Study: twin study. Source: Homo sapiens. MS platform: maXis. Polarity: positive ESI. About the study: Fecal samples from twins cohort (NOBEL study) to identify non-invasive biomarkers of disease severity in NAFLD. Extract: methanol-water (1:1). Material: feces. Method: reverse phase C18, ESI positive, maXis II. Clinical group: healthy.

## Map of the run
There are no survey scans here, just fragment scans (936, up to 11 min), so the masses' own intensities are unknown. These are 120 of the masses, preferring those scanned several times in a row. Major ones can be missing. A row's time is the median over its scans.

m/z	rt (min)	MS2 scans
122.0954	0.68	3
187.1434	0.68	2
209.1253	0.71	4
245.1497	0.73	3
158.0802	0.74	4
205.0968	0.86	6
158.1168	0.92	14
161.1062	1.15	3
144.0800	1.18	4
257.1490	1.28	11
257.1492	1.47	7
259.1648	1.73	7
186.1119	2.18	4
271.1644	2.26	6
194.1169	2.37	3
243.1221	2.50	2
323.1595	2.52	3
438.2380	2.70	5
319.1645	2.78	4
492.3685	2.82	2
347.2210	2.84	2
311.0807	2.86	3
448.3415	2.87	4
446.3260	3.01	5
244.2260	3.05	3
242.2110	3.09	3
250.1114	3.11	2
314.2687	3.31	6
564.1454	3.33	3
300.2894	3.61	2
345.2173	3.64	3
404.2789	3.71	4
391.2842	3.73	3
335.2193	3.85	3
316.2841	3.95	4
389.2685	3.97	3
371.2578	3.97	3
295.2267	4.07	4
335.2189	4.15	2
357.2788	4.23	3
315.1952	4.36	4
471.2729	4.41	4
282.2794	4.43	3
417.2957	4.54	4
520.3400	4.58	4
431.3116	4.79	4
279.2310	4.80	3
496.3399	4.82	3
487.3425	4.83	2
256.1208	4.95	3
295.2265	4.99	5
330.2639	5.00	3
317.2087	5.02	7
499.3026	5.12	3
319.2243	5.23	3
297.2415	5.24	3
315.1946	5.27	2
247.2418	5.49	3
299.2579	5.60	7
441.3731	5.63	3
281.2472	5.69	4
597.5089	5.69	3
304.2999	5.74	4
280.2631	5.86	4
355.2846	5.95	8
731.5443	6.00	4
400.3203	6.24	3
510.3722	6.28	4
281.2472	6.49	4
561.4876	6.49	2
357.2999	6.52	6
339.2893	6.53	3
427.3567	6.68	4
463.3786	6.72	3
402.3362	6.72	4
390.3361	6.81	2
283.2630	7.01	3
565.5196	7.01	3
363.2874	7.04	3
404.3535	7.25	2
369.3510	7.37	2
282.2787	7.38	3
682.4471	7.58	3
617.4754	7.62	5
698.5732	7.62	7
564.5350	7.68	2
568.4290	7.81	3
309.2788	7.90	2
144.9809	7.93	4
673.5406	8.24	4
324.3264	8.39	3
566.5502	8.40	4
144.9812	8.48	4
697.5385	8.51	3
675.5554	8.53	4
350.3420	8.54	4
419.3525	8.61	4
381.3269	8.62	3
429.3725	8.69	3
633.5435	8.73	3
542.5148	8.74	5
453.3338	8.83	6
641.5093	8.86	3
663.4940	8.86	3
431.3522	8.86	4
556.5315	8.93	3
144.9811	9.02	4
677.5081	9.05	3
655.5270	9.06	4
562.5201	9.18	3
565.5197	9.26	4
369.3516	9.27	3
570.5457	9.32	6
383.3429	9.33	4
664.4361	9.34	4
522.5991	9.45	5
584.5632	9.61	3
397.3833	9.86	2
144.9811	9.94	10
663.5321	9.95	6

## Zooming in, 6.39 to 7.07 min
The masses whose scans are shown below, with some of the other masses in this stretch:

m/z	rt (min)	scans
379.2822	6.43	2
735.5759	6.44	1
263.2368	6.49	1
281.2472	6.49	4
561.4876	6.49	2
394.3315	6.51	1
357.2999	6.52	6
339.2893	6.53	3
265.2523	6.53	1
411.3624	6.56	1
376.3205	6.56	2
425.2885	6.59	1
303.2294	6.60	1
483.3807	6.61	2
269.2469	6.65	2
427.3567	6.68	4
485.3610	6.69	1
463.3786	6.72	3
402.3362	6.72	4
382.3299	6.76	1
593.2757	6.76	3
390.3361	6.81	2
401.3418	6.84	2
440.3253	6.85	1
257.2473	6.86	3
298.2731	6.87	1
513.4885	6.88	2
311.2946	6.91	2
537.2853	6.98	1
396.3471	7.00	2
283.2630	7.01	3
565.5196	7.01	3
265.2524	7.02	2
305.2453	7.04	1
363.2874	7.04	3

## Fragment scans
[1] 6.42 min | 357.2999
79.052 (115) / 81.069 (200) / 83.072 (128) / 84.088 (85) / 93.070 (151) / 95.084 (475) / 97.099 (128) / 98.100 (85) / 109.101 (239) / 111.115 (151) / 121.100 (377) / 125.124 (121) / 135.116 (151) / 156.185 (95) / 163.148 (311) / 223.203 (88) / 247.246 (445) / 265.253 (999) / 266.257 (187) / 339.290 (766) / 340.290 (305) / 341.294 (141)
Ion formula C21H41O4+; adduct and structure open.

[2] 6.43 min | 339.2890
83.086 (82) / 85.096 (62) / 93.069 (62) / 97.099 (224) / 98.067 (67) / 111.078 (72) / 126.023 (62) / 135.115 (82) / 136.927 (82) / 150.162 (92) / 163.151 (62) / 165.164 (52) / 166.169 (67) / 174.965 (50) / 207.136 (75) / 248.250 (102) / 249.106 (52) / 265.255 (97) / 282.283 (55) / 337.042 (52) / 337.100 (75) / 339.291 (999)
Fragments with one fitting formula: 135.115 C10H15+, 93.069 C7H9+.

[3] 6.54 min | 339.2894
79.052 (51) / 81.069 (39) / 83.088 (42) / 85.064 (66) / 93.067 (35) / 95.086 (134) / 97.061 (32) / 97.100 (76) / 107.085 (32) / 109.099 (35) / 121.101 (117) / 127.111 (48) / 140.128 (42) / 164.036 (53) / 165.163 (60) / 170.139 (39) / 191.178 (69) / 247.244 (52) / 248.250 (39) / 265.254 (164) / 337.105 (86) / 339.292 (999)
Fragments with one fitting formula: 165.163 C12H21+, 121.101 C9H13+, 107.085 C8H11+, 97.100 C7H13+, 81.069 C6H9+.

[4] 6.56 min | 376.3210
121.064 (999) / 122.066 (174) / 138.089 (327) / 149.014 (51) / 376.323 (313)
Ion formula C24H42NO2+; adduct and structure open. A better scan would help confirm this.
Fragment ions: 121.064 = C8H9O+; 376.323 = C24H42NO2+ (precursor)

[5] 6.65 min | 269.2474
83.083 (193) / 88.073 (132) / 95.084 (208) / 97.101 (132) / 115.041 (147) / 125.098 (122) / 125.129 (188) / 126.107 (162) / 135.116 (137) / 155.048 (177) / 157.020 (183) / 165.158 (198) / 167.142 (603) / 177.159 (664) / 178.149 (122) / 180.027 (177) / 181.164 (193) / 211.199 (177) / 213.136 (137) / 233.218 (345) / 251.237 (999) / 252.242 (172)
Ion formula C17H33O2+; adduct and structure open. Much of the strong signal is not assigned to this ion.

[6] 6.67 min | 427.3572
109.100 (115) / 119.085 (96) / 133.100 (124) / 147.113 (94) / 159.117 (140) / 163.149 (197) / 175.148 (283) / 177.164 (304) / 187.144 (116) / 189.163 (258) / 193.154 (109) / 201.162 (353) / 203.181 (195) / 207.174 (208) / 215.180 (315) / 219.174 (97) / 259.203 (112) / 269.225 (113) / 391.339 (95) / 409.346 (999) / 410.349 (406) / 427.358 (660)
Neutral losses: H2O to 409.346. Fragments with one fitting formula: 133.100 C10H13+, 119.085 C9H11+, 109.100 C8H13+.

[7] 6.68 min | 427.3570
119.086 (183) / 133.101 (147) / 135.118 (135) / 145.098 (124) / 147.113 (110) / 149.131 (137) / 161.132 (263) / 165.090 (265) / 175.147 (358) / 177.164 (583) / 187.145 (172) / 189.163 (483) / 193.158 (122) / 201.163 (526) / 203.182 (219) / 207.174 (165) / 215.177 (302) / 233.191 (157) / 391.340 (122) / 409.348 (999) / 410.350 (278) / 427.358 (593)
Ion formula C29H47O2+; adduct and structure open. A better scan would help confirm this.

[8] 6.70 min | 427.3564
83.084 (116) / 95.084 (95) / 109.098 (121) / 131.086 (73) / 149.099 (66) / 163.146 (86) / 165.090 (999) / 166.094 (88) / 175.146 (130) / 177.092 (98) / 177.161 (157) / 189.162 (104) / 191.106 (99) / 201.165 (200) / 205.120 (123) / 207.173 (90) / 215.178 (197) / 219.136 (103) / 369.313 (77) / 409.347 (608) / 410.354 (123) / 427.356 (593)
Tentative composition C29H47O2+.
Possible structures for C29H46O2 [M+H]+ (probability): CC(C)=CCCC(C)=CCCC(C)CCCC1(C)CCc2c(C)c(O)c(C)c(C)c2O1: 0.07; CC1(C)CCC2(O)CCC3(C)C(=CCC4C5(C)CCC(=O)C(C)(C)C5CCC43C)C2C1: 0.07; something else: 0.86
Fragment ions: 163.146 = C12H19+; 165.090 = C10H13O2+; 189.162 = C14H21+; 191.106 = C12H15O2+; 207.173 = C14H23O+; 215.178 = C16H23+; 219.136 = C14H19O2+; 369.313 = C26H41O+ loss of C3H6O; 410.354 = C29H46O+•; 427.356 = C29H47O2+ (precursor)

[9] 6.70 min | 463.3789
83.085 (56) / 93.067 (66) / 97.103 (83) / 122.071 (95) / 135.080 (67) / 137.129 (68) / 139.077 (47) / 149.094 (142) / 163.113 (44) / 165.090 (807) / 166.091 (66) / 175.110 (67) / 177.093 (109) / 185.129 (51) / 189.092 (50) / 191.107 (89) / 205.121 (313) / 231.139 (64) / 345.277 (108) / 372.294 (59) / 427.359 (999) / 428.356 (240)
Ion formula C29H51O4+; adduct and structure open. A better scan would help confirm this.

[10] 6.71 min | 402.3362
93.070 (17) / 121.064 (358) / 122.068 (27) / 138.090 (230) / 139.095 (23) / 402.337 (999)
Ion C26H44NO2+, likely [M+H]+ of C26H43NO2; structure open. A better scan would help confirm this.
Fragment ions: 93.070 = C7H9+; 121.064 = C8H9O+; 138.090 = C8H12NO+; 402.337 = C26H44NO2+ (precursor)

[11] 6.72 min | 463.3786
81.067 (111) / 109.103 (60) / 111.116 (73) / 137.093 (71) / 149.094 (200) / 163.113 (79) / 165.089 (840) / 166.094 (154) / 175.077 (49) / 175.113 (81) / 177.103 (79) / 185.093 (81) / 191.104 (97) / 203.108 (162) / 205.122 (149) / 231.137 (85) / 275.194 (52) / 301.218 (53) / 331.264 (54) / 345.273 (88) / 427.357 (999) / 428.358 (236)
Ion formula C29H51O4+; adduct and structure open. A better scan would help confirm this. Much of the strong signal is not assigned to this ion.

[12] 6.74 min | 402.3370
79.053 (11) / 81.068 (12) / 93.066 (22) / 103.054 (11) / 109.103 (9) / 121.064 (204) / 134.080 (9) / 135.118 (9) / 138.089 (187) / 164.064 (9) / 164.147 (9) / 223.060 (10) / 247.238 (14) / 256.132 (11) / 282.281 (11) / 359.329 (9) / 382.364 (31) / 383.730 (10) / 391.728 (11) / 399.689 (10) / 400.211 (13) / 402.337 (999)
Ion formula C26H44NO2+; adduct and structure open.

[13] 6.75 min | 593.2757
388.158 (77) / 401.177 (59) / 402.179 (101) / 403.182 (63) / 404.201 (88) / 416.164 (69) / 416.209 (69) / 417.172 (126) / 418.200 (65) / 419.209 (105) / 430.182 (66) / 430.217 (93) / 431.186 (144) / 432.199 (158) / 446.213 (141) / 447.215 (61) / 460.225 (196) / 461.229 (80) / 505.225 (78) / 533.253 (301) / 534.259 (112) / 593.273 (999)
Tentative composition C35H37N4O5+. Likely class: Tetrapyrroles and derivatives.
Fragment ions: 401.177 = C29H23NO+•; 402.179 = C24H24N3O3+; 404.201 = C29H26NO+; 416.164 = C29H22NO2+; 416.209 = C29H26N3+; 417.172 = C29H23NO2+•; 418.200 = C26H28NO4+; 419.209 = C29H27N2O+; 430.217 = C22H30N4O5+•; 460.225 = C32H30NO2+; 505.225 = C33H31NO4+•; 533.253 = C33H33N4O3+ loss of C2H4O2; 593.273 = C35H37N4O5+ (precursor)

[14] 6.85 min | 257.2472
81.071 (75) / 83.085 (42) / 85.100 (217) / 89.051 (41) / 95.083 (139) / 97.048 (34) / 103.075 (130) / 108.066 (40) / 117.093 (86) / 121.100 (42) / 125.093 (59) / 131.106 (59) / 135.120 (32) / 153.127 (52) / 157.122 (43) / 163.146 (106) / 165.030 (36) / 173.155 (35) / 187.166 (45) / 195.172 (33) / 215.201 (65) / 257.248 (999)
Fragments with one fitting formula: 157.122 C9H17O2+, 103.075 C5H11O2+, 83.085 C6H11+.

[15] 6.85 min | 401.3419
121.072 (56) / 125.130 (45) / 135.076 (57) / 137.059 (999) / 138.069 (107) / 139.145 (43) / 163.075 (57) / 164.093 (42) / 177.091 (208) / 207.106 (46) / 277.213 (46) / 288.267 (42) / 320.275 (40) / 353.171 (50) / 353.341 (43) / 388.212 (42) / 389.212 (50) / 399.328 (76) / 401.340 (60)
Ion C27H45O2+, likely [M+H]+ of C27H44O2; structure open.
Possible structures for C27H44O2 [M+H]+ (probability): 2,8-dimethyl-2-(4,8,12-trimethyltridecyl)chromen-6-ol, Cc1cc(O)cc2c1OC(C)(CCCC(C)CCCC(C)CCCC(C)C)C=C2: 0.14; CC(=CCCC(C)CCCC1(C)CCc2cc(O)cc(C)c2O1)CCCC(C)C: 0.09; CC(=CCCC1(C)CCc2cc(O)cc(C)c2O1)CCCC(C)CCCC(C)C: 0.07; CC(C)=CCCC(C)CCCC(C)CCCC1(C)CCc2cc(O)cc(C)c2O1: 0.07; something else: 0.63
Fragment ions: 137.059 = C8H9O2+; 163.075 = C10H11O2+; 177.091 = C11H13O2+; 401.340 = C27H45O2+ (precursor)

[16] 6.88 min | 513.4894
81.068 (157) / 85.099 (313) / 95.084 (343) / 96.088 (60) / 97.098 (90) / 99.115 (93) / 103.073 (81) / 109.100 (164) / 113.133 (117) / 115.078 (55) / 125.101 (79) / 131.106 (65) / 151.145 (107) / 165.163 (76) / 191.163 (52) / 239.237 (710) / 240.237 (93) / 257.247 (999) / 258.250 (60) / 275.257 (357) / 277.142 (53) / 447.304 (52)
Tentative composition C32H65O4+. A better scan would help confirm this.
Fragment ions: 109.100 = C8H13+; 131.106 = C7H15O2+; 165.163 = C12H21+; 191.163 = C10H23O3+; 239.237 = C16H31O+; 257.247 = C16H33O2+; 275.257 = C16H35O3+

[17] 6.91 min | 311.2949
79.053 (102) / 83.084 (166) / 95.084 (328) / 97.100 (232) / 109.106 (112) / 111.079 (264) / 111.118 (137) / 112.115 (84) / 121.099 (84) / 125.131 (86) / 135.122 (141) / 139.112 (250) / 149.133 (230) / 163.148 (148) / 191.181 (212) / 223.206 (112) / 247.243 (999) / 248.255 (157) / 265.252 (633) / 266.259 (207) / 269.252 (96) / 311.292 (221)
Ion formula C20H39O2+; adduct and structure open.

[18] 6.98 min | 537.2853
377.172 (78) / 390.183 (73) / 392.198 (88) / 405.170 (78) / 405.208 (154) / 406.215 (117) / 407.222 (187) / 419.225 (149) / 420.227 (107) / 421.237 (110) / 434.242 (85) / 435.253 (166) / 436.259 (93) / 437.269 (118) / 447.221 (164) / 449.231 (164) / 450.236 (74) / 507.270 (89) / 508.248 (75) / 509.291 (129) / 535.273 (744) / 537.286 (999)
Tentative composition C33H37N4O3+. Likely class: Tetrapyrroles and derivatives.
Fragment ions: 377.172 = C22H23N3O3+•; 390.183 = C28H24NO+; 405.170 = C26H21N4O+; 405.208 = C29H27NO+•; 406.215 = C29H28NO+; 407.222 = C27H27N4+; 420.227 = C25H30N3O3+; 421.237 = C28H29N4+; 434.242 = C26H32N3O3+; 435.253 = C29H31N4+; 449.231 = C29H29N4O+ loss of C4H8O2; 507.270 = C32H35N4O2+ loss of CH2O; 509.291 = C32H37N4O2+ loss of CO; 537.286 = C33H37N4O3+ (precursor)

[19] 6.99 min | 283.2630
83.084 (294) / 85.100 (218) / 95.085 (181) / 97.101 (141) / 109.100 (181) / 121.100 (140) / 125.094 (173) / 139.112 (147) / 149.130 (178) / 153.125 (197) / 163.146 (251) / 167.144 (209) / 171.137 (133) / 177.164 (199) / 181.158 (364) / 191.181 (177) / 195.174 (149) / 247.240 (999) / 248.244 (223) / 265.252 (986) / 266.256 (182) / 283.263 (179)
Ion formula C18H35O2+; adduct and structure open. Likely class: Fatty Acyls. A better scan would help confirm this.
Fragment ions: 85.100 = C6H13+; 95.085 = C7H11+; 97.101 = C7H13+; 109.100 = C8H13+; 121.100 = C9H13+; 139.112 = C9H15O+; 171.137 = C10H19O2+; 181.158 = C12H21O+; 195.174 = C13H23O+ loss of C5H12O; 247.240 = C18H31+ loss of 2 H2O; 265.252 = C18H33O+ loss of H2O; 283.263 = C18H35O2+ (precursor)

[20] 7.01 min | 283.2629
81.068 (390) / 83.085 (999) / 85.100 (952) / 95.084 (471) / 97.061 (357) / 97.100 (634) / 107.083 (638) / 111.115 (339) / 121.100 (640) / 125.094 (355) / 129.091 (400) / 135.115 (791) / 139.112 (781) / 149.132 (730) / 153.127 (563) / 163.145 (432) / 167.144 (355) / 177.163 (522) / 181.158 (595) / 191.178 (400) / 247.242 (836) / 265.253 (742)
Ion formula C18H35O2+; adduct and structure open. A better scan would help confirm this.
Fragment ions: 83.085 = C6H11+; 85.100 = C6H13+; 97.100 = C7H13+; 129.091 = C7H13O2+; 135.115 = C10H15+; 139.112 = C9H15O+; 149.132 = C11H17+; 153.127 = C10H17O+; 181.158 = C12H21O+; 247.242 = C18H31+ loss of 2 H2O

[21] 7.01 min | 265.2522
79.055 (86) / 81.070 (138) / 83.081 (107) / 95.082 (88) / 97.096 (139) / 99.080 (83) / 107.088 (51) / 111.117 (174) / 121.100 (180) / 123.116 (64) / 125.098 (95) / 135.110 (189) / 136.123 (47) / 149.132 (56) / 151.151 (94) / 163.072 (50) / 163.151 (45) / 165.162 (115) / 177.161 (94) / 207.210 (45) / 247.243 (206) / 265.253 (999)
Ion formula C18H33O+; adduct and structure open.

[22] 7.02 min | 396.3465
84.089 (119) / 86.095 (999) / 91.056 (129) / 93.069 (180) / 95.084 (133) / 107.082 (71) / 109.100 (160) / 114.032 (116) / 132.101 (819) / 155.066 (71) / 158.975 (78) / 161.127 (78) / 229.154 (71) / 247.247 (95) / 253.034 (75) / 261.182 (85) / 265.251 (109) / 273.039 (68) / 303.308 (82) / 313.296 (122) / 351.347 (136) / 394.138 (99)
Probably FA 18:1 amide of leucine, C24H45NO3, as [M+H]+.
Fragment ions: 86.095 = C5H12N+; 93.069 = C7H9+; 95.084 = C7H11+; 109.100 = C8H13+; 132.101 = C6H14NO2+; 265.251 = C18H33O+

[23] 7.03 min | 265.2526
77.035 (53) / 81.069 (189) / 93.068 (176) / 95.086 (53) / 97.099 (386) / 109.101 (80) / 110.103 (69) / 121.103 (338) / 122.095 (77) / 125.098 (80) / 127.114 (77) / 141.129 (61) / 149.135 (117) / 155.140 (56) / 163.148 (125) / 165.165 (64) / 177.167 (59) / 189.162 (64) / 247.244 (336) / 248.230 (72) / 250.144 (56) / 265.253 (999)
Ion formula C18H33O+; adduct and structure open.

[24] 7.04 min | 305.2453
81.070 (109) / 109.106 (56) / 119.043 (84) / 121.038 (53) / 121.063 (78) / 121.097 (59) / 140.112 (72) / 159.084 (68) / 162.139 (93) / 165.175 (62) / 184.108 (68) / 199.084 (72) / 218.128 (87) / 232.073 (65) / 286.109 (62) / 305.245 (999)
Tentative composition C18H34NaO2+. A better scan would help confirm this.

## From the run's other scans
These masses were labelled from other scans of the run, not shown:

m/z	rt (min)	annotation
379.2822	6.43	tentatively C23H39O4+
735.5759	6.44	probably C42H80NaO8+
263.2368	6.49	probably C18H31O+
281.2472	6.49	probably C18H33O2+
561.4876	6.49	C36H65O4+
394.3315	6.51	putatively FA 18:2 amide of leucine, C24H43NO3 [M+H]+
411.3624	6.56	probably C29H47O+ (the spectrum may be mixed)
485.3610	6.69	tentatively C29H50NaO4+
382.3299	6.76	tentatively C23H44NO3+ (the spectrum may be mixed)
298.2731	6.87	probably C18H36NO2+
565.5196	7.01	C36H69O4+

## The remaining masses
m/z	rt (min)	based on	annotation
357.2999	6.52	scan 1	probably C21H41O4+
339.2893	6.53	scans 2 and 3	unassigned
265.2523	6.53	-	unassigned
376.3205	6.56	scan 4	probably C24H42NO2+
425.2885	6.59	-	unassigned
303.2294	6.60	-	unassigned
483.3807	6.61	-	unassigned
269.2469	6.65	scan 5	probably C17H33O2+ (the spectrum may be mixed)
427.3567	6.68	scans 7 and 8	probably C29H47O2+
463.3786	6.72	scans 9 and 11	probably C29H51O4+
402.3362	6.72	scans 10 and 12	probably C26H43NO2 [M+H]+
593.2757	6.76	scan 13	tentatively C35H37N4O5+
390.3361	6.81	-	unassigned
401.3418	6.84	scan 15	probably C27H44O2 [M+H]+
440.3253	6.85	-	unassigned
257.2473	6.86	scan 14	unassigned
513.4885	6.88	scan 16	tentatively C32H65O4+
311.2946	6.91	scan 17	probably C20H39O2+
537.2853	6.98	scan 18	tentatively C33H37N4O3+
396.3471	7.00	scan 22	likely FA 18:1 amide of leucine, C24H45NO3 [M+H]+
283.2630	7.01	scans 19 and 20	probably C18H35O2+
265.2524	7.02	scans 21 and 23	probably C18H33O+
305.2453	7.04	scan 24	tentatively C18H34NaO2+
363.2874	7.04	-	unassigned